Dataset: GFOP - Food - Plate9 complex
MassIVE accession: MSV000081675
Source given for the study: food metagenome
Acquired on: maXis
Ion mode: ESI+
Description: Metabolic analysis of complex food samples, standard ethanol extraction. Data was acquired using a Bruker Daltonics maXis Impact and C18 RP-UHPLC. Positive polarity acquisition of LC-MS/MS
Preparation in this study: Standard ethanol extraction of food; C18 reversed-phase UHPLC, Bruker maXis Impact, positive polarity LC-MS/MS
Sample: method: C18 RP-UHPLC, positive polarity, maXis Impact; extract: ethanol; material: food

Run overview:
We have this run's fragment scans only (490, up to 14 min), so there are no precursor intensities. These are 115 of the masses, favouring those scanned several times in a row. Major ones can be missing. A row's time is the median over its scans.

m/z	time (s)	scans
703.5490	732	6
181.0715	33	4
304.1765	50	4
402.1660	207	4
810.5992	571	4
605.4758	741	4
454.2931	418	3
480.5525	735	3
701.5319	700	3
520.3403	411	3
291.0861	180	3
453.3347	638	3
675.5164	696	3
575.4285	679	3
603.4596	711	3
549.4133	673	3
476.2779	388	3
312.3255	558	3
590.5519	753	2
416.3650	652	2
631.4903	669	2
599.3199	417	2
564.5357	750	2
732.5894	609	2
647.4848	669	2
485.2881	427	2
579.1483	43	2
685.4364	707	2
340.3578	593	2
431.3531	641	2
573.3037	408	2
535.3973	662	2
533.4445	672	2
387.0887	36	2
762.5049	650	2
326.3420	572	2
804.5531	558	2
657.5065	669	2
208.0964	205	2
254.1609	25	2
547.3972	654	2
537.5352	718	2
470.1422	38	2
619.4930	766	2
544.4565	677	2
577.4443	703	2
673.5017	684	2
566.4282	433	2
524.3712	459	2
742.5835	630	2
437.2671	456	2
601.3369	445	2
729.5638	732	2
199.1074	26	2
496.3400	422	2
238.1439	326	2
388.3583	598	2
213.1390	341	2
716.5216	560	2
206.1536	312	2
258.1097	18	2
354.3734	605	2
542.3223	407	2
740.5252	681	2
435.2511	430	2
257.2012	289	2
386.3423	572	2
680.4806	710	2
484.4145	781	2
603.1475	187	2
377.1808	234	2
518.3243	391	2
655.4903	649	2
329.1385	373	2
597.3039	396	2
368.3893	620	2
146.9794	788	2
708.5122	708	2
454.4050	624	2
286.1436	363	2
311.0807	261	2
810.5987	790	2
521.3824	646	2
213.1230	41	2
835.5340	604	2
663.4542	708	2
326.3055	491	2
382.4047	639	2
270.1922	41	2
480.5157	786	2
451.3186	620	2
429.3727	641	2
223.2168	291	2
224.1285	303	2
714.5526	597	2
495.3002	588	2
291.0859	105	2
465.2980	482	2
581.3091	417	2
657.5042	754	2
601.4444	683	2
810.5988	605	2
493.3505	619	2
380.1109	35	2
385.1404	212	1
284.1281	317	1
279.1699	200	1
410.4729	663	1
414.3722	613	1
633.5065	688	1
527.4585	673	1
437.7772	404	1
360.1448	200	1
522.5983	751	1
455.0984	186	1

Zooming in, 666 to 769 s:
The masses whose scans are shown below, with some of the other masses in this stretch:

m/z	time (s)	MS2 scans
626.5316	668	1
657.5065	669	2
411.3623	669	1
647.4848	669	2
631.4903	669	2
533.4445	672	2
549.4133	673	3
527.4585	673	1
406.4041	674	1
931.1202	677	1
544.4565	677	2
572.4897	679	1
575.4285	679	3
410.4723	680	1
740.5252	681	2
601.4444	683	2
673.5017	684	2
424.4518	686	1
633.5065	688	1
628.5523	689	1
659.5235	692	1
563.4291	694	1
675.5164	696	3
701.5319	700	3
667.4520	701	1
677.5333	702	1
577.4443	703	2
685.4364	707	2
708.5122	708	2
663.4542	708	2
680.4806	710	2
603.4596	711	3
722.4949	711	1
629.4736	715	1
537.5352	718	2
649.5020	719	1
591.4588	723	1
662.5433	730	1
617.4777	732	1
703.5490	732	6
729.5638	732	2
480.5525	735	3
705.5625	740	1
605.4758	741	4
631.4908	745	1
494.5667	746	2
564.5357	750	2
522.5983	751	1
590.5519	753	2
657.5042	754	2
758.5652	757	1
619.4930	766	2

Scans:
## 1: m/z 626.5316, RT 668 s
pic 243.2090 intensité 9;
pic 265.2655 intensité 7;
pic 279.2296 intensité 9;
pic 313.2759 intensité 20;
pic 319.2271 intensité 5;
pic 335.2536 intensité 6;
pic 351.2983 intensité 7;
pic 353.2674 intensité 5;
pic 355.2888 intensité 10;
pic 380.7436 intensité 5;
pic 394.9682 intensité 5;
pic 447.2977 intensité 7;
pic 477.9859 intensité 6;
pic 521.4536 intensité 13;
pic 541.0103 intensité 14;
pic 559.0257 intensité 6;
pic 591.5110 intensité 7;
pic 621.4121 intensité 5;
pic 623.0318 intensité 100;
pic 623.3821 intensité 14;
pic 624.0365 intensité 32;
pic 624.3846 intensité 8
Ion formula probably C37H72NO6+. Another ion of the same compound would help confirm this. Some main peaks are unassigned, so the spectrum may be mixed.

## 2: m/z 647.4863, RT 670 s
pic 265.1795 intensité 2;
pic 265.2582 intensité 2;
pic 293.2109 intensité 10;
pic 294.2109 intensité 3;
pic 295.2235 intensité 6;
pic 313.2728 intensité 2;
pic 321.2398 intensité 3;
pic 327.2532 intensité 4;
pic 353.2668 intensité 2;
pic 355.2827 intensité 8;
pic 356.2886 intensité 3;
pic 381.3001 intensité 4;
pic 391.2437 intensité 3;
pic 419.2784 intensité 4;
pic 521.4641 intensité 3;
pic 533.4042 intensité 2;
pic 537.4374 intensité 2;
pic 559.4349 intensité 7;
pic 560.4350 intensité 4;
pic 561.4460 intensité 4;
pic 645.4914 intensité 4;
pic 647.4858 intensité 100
Ion formula probably C37H68NaO7+.
Annotated peaks:
- 265.1795 C16H25O3+
- 293.2109 C18H29O3+
- 295.2235 C16H32NaO3+
- 313.2728 C19H37O3+
- 327.2532 C19H35O4+
- 353.2668 C21H37O4+
- 355.2827 C21H39O4+
- 381.3001 C23H41O4+
- 391.2437 C21H36NaO5+
- 521.4641 C35H62NaO+
- 559.4349 C35H59O5+
- 647.4858 precursor

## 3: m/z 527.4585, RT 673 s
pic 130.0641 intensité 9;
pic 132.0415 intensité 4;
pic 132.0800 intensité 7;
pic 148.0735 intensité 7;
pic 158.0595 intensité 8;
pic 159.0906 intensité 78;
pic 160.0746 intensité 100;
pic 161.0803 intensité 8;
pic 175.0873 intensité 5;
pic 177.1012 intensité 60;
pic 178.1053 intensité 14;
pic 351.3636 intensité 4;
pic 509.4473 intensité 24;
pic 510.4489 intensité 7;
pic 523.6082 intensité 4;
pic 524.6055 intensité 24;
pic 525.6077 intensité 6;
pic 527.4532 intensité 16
[M+H]+ of C34H58N2O2; probably N-lignoceroyl-5-hydroxytryptamide, CCCCCCCCCCCCCCCCCCCCCCCC(=O)NCCc1c[nH]c2ccc(O)cc12 or a near isomer.
Annotated peaks:
- 130.0641 C9H8N+
- 132.0800 C9H10N+
- 158.0595 C10H8NO+
- 159.0906 C10H11N2+
- 160.0746 C10H10NO+
- 177.1012 C10H13N2O+
- 527.4532 precursor

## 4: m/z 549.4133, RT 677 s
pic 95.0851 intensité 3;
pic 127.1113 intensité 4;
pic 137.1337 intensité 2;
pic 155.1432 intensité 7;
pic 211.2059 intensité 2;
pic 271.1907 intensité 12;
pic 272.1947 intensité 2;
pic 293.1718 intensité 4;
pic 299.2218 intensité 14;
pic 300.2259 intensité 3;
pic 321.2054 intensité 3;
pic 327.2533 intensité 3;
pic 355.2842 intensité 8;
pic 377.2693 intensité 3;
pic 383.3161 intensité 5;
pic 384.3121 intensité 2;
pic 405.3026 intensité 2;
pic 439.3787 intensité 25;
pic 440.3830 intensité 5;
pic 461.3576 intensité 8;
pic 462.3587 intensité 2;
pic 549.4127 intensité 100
Ion formula probably C31H58NaO6+.
Annotated peaks:
- 95.0851 C7H11+
- 127.1113 C8H15O+
- 155.1432 C10H19O+
- 211.2059 C14H27O+
- 271.1907 C15H27O4+
- 299.2218 C17H31O4+
- 327.2533 C19H35O4+
- 355.2842 C21H39O4+
- 383.3161 C23H43O4+
- 439.3787 C27H51O4+
- 461.3576 C27H50NaO4+
- 549.4127 precursor

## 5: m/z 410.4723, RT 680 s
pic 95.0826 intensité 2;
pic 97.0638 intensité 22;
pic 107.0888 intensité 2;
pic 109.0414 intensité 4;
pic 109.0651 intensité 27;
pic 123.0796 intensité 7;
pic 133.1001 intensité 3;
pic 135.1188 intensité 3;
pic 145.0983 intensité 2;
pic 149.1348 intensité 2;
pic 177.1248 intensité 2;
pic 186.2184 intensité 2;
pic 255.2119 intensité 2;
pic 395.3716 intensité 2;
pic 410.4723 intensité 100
Small ions: 133.1001 C10H13+, 109.0651 C7H9O+.

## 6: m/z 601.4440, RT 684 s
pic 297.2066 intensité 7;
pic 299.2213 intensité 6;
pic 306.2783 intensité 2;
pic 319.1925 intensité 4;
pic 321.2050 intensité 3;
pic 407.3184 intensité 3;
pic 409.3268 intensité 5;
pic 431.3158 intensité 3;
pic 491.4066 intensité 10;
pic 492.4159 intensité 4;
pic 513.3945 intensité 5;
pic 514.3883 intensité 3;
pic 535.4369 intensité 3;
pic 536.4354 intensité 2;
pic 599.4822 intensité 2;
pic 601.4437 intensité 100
Ion formula probably C35H62NaO6+.
Annotated peaks:
- 299.2213 C17H31O4+
- 321.2050 C19H29O4+
- 409.3268 C23H46NaO4+
- 431.3158 C27H43O4+
- 492.4159 C31H56O4+•
- 513.3945 C33H53O4+
- 601.4437 precursor

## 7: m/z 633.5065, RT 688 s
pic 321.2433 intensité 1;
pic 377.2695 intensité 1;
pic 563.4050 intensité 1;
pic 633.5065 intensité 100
Ion formula probably C37H70NaO6+. A better scan would help confirm this.

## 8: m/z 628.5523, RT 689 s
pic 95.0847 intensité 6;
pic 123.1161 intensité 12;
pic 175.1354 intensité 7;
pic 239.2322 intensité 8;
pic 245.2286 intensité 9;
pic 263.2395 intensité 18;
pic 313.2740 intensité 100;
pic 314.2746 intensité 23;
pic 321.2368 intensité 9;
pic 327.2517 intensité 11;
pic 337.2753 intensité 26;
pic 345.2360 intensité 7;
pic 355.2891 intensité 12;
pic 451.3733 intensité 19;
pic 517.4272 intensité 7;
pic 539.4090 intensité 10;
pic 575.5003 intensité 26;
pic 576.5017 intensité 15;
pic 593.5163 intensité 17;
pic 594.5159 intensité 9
Ion formula probably C37H74NO6+. Another ion of the same compound would help confirm this.
Annotated peaks:
- 95.0847 C7H11+
- 123.1161 C9H15+
- 313.2740 C19H37O3+
- 327.2517 C19H35O4+
- 337.2753 C24H35N+•
- 575.5003 C37H67O4+

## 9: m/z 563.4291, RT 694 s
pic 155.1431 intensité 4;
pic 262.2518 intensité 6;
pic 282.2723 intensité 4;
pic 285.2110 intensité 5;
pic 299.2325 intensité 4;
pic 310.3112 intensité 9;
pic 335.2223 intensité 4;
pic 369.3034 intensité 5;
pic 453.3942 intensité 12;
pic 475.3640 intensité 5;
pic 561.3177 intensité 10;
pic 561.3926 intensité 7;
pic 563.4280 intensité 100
Ion formula C32H60NaO6+; adduct and structure open. A better scan would help confirm this.

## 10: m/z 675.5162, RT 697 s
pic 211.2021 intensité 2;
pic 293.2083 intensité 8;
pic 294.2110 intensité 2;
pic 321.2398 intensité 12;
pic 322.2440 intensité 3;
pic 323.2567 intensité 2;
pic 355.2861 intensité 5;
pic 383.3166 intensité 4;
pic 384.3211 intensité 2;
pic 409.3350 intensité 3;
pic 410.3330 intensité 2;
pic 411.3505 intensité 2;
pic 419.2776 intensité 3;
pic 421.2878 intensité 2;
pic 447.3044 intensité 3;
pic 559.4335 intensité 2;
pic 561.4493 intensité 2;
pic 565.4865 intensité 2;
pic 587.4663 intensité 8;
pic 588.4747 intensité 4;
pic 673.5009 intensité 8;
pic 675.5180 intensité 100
Ion formula probably C39H72NaO7+.
Annotated peaks:
- 323.2567 C20H35O3+
- 447.3044 C25H44NaO5+
- 559.4335 C33H60NaO5+
- 587.4663 C37H63O5+
- 588.4747 C37H64O5+•
- 675.5180 precursor

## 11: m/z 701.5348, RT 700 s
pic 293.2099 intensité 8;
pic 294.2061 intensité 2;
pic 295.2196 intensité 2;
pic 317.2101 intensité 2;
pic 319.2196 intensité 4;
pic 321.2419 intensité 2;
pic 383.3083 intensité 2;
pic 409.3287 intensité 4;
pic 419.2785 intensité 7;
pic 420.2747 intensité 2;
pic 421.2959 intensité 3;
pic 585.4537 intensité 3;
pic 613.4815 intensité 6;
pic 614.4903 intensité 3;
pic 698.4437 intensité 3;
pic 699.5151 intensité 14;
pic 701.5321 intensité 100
Ion formula probably C41H74NaO7+.

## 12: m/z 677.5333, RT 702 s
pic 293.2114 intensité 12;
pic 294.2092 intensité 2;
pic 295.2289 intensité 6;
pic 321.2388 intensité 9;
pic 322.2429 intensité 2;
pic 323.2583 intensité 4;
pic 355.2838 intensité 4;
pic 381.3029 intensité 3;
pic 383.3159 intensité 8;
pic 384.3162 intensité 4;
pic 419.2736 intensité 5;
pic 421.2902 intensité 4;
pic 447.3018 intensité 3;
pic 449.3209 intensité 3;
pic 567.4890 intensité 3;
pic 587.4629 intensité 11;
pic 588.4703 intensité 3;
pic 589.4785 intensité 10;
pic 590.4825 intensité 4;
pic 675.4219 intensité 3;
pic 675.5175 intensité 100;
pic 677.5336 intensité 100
Ion formula probably C39H74NaO7+.

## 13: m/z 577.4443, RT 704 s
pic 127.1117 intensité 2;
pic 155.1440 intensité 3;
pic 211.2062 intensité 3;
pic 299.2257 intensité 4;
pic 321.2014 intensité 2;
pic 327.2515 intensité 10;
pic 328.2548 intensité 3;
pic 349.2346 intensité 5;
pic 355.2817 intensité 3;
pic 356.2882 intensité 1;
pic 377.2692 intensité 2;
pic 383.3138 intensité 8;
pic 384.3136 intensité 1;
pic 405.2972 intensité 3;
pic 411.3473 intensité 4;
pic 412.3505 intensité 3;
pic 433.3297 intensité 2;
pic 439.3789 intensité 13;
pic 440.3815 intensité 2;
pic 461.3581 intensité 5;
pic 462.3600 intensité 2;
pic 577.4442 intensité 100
Ion formula C33H62NaO6+; adduct and structure open.
Annotated peaks:
- 127.1117 C8H15O+
- 321.2014 C17H30NaO4+
- 327.2515 C19H35O4+
- 349.2346 C19H34NaO4+
- 383.3138 C23H43O4+
- 405.2972 C23H42NaO4+
- 411.3473 C25H47O4+
- 461.3581 C27H50NaO4+
- 577.4442 precursor

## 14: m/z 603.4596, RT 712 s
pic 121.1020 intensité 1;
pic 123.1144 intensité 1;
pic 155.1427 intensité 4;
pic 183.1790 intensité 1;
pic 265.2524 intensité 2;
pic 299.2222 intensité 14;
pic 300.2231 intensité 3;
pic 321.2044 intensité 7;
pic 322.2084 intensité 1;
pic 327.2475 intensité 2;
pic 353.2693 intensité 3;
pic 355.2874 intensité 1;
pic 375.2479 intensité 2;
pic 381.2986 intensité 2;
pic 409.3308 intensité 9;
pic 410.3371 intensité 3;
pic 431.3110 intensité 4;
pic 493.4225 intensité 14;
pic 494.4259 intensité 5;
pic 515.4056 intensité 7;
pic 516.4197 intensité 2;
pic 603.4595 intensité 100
Ion formula C35H64NaO6+; adduct and structure open. Likely class: Glycerolipids.
Annotated peaks:
- 155.1427 C10H19O+
- 265.2524 C18H33O+
- 321.2044 C19H29O4+
- 327.2475 C17H36NaO4+
- 375.2479 C21H36NaO4+
- 381.2986 C23H41O4+
- 409.3308 C25H45O4+
- 431.3110 C25H44NaO4+
- 603.4595 precursor

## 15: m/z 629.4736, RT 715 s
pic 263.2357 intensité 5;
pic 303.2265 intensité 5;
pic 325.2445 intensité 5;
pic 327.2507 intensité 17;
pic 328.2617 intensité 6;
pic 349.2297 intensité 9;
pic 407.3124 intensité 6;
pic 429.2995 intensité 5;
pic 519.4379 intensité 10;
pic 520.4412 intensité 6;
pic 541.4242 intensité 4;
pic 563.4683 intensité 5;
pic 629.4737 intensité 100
Ion formula probably C37H66NaO6+.
Annotated peaks:
- 263.2357 C18H31O+
- 303.2265 C18H32NaO2+
- 541.4242 C35H57O4+
- 629.4737 precursor

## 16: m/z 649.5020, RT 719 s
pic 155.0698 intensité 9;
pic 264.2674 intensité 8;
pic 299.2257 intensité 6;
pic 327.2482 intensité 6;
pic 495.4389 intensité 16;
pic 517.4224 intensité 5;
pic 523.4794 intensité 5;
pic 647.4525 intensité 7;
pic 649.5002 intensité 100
Ion formula probably C37H70NaO7+.
Annotated peaks:
- 155.0698 C8H11O3+
- 327.2482 C17H36NaO4+
- 517.4224 C31H58NaO4+
- 523.4794 C35H64NaO+
- 649.5002 precursor

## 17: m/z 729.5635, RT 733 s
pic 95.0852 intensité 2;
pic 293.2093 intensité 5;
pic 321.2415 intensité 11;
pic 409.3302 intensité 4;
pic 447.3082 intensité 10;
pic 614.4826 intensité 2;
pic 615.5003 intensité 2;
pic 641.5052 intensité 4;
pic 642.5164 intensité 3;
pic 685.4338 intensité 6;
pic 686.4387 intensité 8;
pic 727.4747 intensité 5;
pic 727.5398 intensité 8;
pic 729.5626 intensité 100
Ion formula probably C43H78NaO7+.
Annotated peaks:
- 95.0852 C7H11+
- 293.2093 C18H29O3+
- 321.2415 C20H33O3+
- 409.3302 C25H45O4+
- 614.4826 C37H67NaO5+•
- 641.5052 C39H70NaO5+
- 729.5626 precursor

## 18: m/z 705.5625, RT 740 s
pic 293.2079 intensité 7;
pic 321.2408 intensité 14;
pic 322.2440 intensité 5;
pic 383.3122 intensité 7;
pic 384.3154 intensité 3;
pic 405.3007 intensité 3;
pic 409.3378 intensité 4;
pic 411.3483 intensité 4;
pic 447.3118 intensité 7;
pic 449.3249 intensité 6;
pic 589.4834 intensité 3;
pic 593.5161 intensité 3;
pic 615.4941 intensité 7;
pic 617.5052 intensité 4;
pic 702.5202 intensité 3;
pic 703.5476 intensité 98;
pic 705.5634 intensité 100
Ion formula probably C41H78NaO7+. A better scan would help confirm this.

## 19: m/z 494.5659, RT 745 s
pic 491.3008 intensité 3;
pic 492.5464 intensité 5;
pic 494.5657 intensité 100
Ion formula probably C34H72N+.

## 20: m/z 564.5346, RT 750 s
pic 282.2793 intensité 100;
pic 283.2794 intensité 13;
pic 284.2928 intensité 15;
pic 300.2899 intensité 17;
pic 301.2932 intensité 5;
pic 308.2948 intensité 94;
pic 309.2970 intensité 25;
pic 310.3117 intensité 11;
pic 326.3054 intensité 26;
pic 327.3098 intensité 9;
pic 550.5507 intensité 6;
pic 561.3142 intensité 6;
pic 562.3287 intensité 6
Likely formula C36H69NO3 ([M+H]+, ion C36H70NO3+). Likely class: Fatty Acyls.
Annotated peaks:
- 282.2793 C18H36NO+
- 284.2928 C18H38NO+
- 300.2899 C18H38NO2+
- 308.2948 C20H38NO+
- 326.3054 C20H40NO2+
Structure candidates for C36H69NO3 [M+H]+, most likely first:
- CCCCCCCCC=CCCCCCCCC(=O)OCCNC(=O)CCCCCCCCCCCCCCC (in silico) 0.10
- CCCCCCCCC=CCCCCCCCC(=O)NCCOC(=O)CCCCCCCCCCCCCCC (in silico) 0.09
- N-hexadecanoyl-N-(2-hydroxyethyl)octadec-9-enamide, CCCCCCCCC=CCCCCCCCC(=O)N(CCO)C(=O)CCCCCCCCCCCCCCC 0.05
- none of these 0.76

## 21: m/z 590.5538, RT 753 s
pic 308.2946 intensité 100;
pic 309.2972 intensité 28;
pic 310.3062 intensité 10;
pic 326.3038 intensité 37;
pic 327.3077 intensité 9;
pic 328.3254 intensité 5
Tentatively 2-[(9Z)-octadecenoylamino]ethyl (9Z)-octadecenoate, CCCCCCCCC=CCCCCCCCC(=O)NCCOC(=O)CCCCCCCC=CCCCCCCCC or a related isomer (C38H71NO3, [M+H]+). Likely class: Fatty Acyls.
Annotated peaks:
- 308.2946 C20H38NO+
- 326.3038 C20H40NO2+

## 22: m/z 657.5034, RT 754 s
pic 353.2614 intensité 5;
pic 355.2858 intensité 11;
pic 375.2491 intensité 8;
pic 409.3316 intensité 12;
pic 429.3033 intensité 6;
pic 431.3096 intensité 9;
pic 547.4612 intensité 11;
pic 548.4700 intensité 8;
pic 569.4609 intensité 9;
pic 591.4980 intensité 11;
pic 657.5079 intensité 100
Ion formula probably C39H70NaO6+. A better scan would help confirm this.

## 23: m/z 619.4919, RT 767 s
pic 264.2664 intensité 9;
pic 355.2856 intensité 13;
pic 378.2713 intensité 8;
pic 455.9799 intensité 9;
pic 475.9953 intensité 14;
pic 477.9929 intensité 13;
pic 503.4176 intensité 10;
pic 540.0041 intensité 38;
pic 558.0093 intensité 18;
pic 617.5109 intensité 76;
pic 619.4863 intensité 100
Ion formula C36H68NaO6+; adduct and structure open. A better scan would help confirm this.

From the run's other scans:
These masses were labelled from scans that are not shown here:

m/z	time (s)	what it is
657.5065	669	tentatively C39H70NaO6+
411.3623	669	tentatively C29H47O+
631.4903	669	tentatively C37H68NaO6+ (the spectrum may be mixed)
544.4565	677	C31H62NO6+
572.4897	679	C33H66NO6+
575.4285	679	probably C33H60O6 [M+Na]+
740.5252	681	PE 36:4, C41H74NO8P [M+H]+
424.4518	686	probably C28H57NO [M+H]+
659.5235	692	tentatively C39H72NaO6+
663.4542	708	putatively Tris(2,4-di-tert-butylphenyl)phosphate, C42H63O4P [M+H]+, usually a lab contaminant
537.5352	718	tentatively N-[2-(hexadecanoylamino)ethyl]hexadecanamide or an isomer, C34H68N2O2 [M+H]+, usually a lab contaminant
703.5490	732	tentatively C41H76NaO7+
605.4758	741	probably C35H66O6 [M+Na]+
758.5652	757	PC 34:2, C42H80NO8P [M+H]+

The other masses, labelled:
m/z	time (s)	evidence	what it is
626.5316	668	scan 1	tentatively C37H72NO6+ (the spectrum may be mixed)
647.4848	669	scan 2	tentatively C37H68NaO7+
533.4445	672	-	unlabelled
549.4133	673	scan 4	tentatively C31H58NaO6+
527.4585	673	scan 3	likely N-lignoceroyl-5-hydroxytryptamide or an isomer, C34H58N2O2 [M+H]+
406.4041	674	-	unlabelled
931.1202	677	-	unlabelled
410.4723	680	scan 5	unlabelled
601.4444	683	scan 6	tentatively C35H62NaO6+
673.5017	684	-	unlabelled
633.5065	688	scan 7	tentatively C37H70NaO6+
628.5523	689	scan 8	tentatively C37H74NO6+
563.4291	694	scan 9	probably C32H60NaO6+
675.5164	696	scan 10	tentatively C39H72NaO7+
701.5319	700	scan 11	tentatively C41H74NaO7+
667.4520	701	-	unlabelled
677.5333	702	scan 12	tentatively C39H74NaO7+
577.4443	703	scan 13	C33H62NaO6+
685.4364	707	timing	probably [M+Na]+ of the molecule that gives 663.4542 (putatively Tris(2,4-di-tert-butylphenyl)phosphate), usually a lab contaminant
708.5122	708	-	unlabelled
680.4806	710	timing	probably [M+NH4]+ of the molecule that gives 663.4542 (putatively Tris(2,4-di-tert-butylphenyl)phosphate), usually a lab contaminant
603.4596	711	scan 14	C35H64NaO6+
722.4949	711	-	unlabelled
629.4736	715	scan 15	tentatively C37H66NaO6+
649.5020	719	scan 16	tentatively C37H70NaO7+
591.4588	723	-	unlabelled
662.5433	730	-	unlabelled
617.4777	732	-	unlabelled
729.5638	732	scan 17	tentatively C43H78NaO7+
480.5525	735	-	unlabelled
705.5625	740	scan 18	tentatively C41H78NaO7+
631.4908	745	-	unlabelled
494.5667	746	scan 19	tentatively C34H72N+
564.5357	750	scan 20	probably C36H69NO3 [M+H]+
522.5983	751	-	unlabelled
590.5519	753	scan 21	tentatively 2-[(9Z)-octadecenoylamino]ethyl (9Z)-octadecenoate or an isomer, C38H71NO3 [M+H]+
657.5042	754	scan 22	tentatively C39H70NaO6+
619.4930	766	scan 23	probably C36H68NaO6+

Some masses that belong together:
- At 708 s, 3 masses probably come from one molecule, putatively Tris(2,4-di-tert-butylphenyl)phosphate (C42H63O4P), usually a lab contaminant: 663.4542 [M+H]+, 685.4364 [M+Na]+ and 680.4806 [M+NH4]+.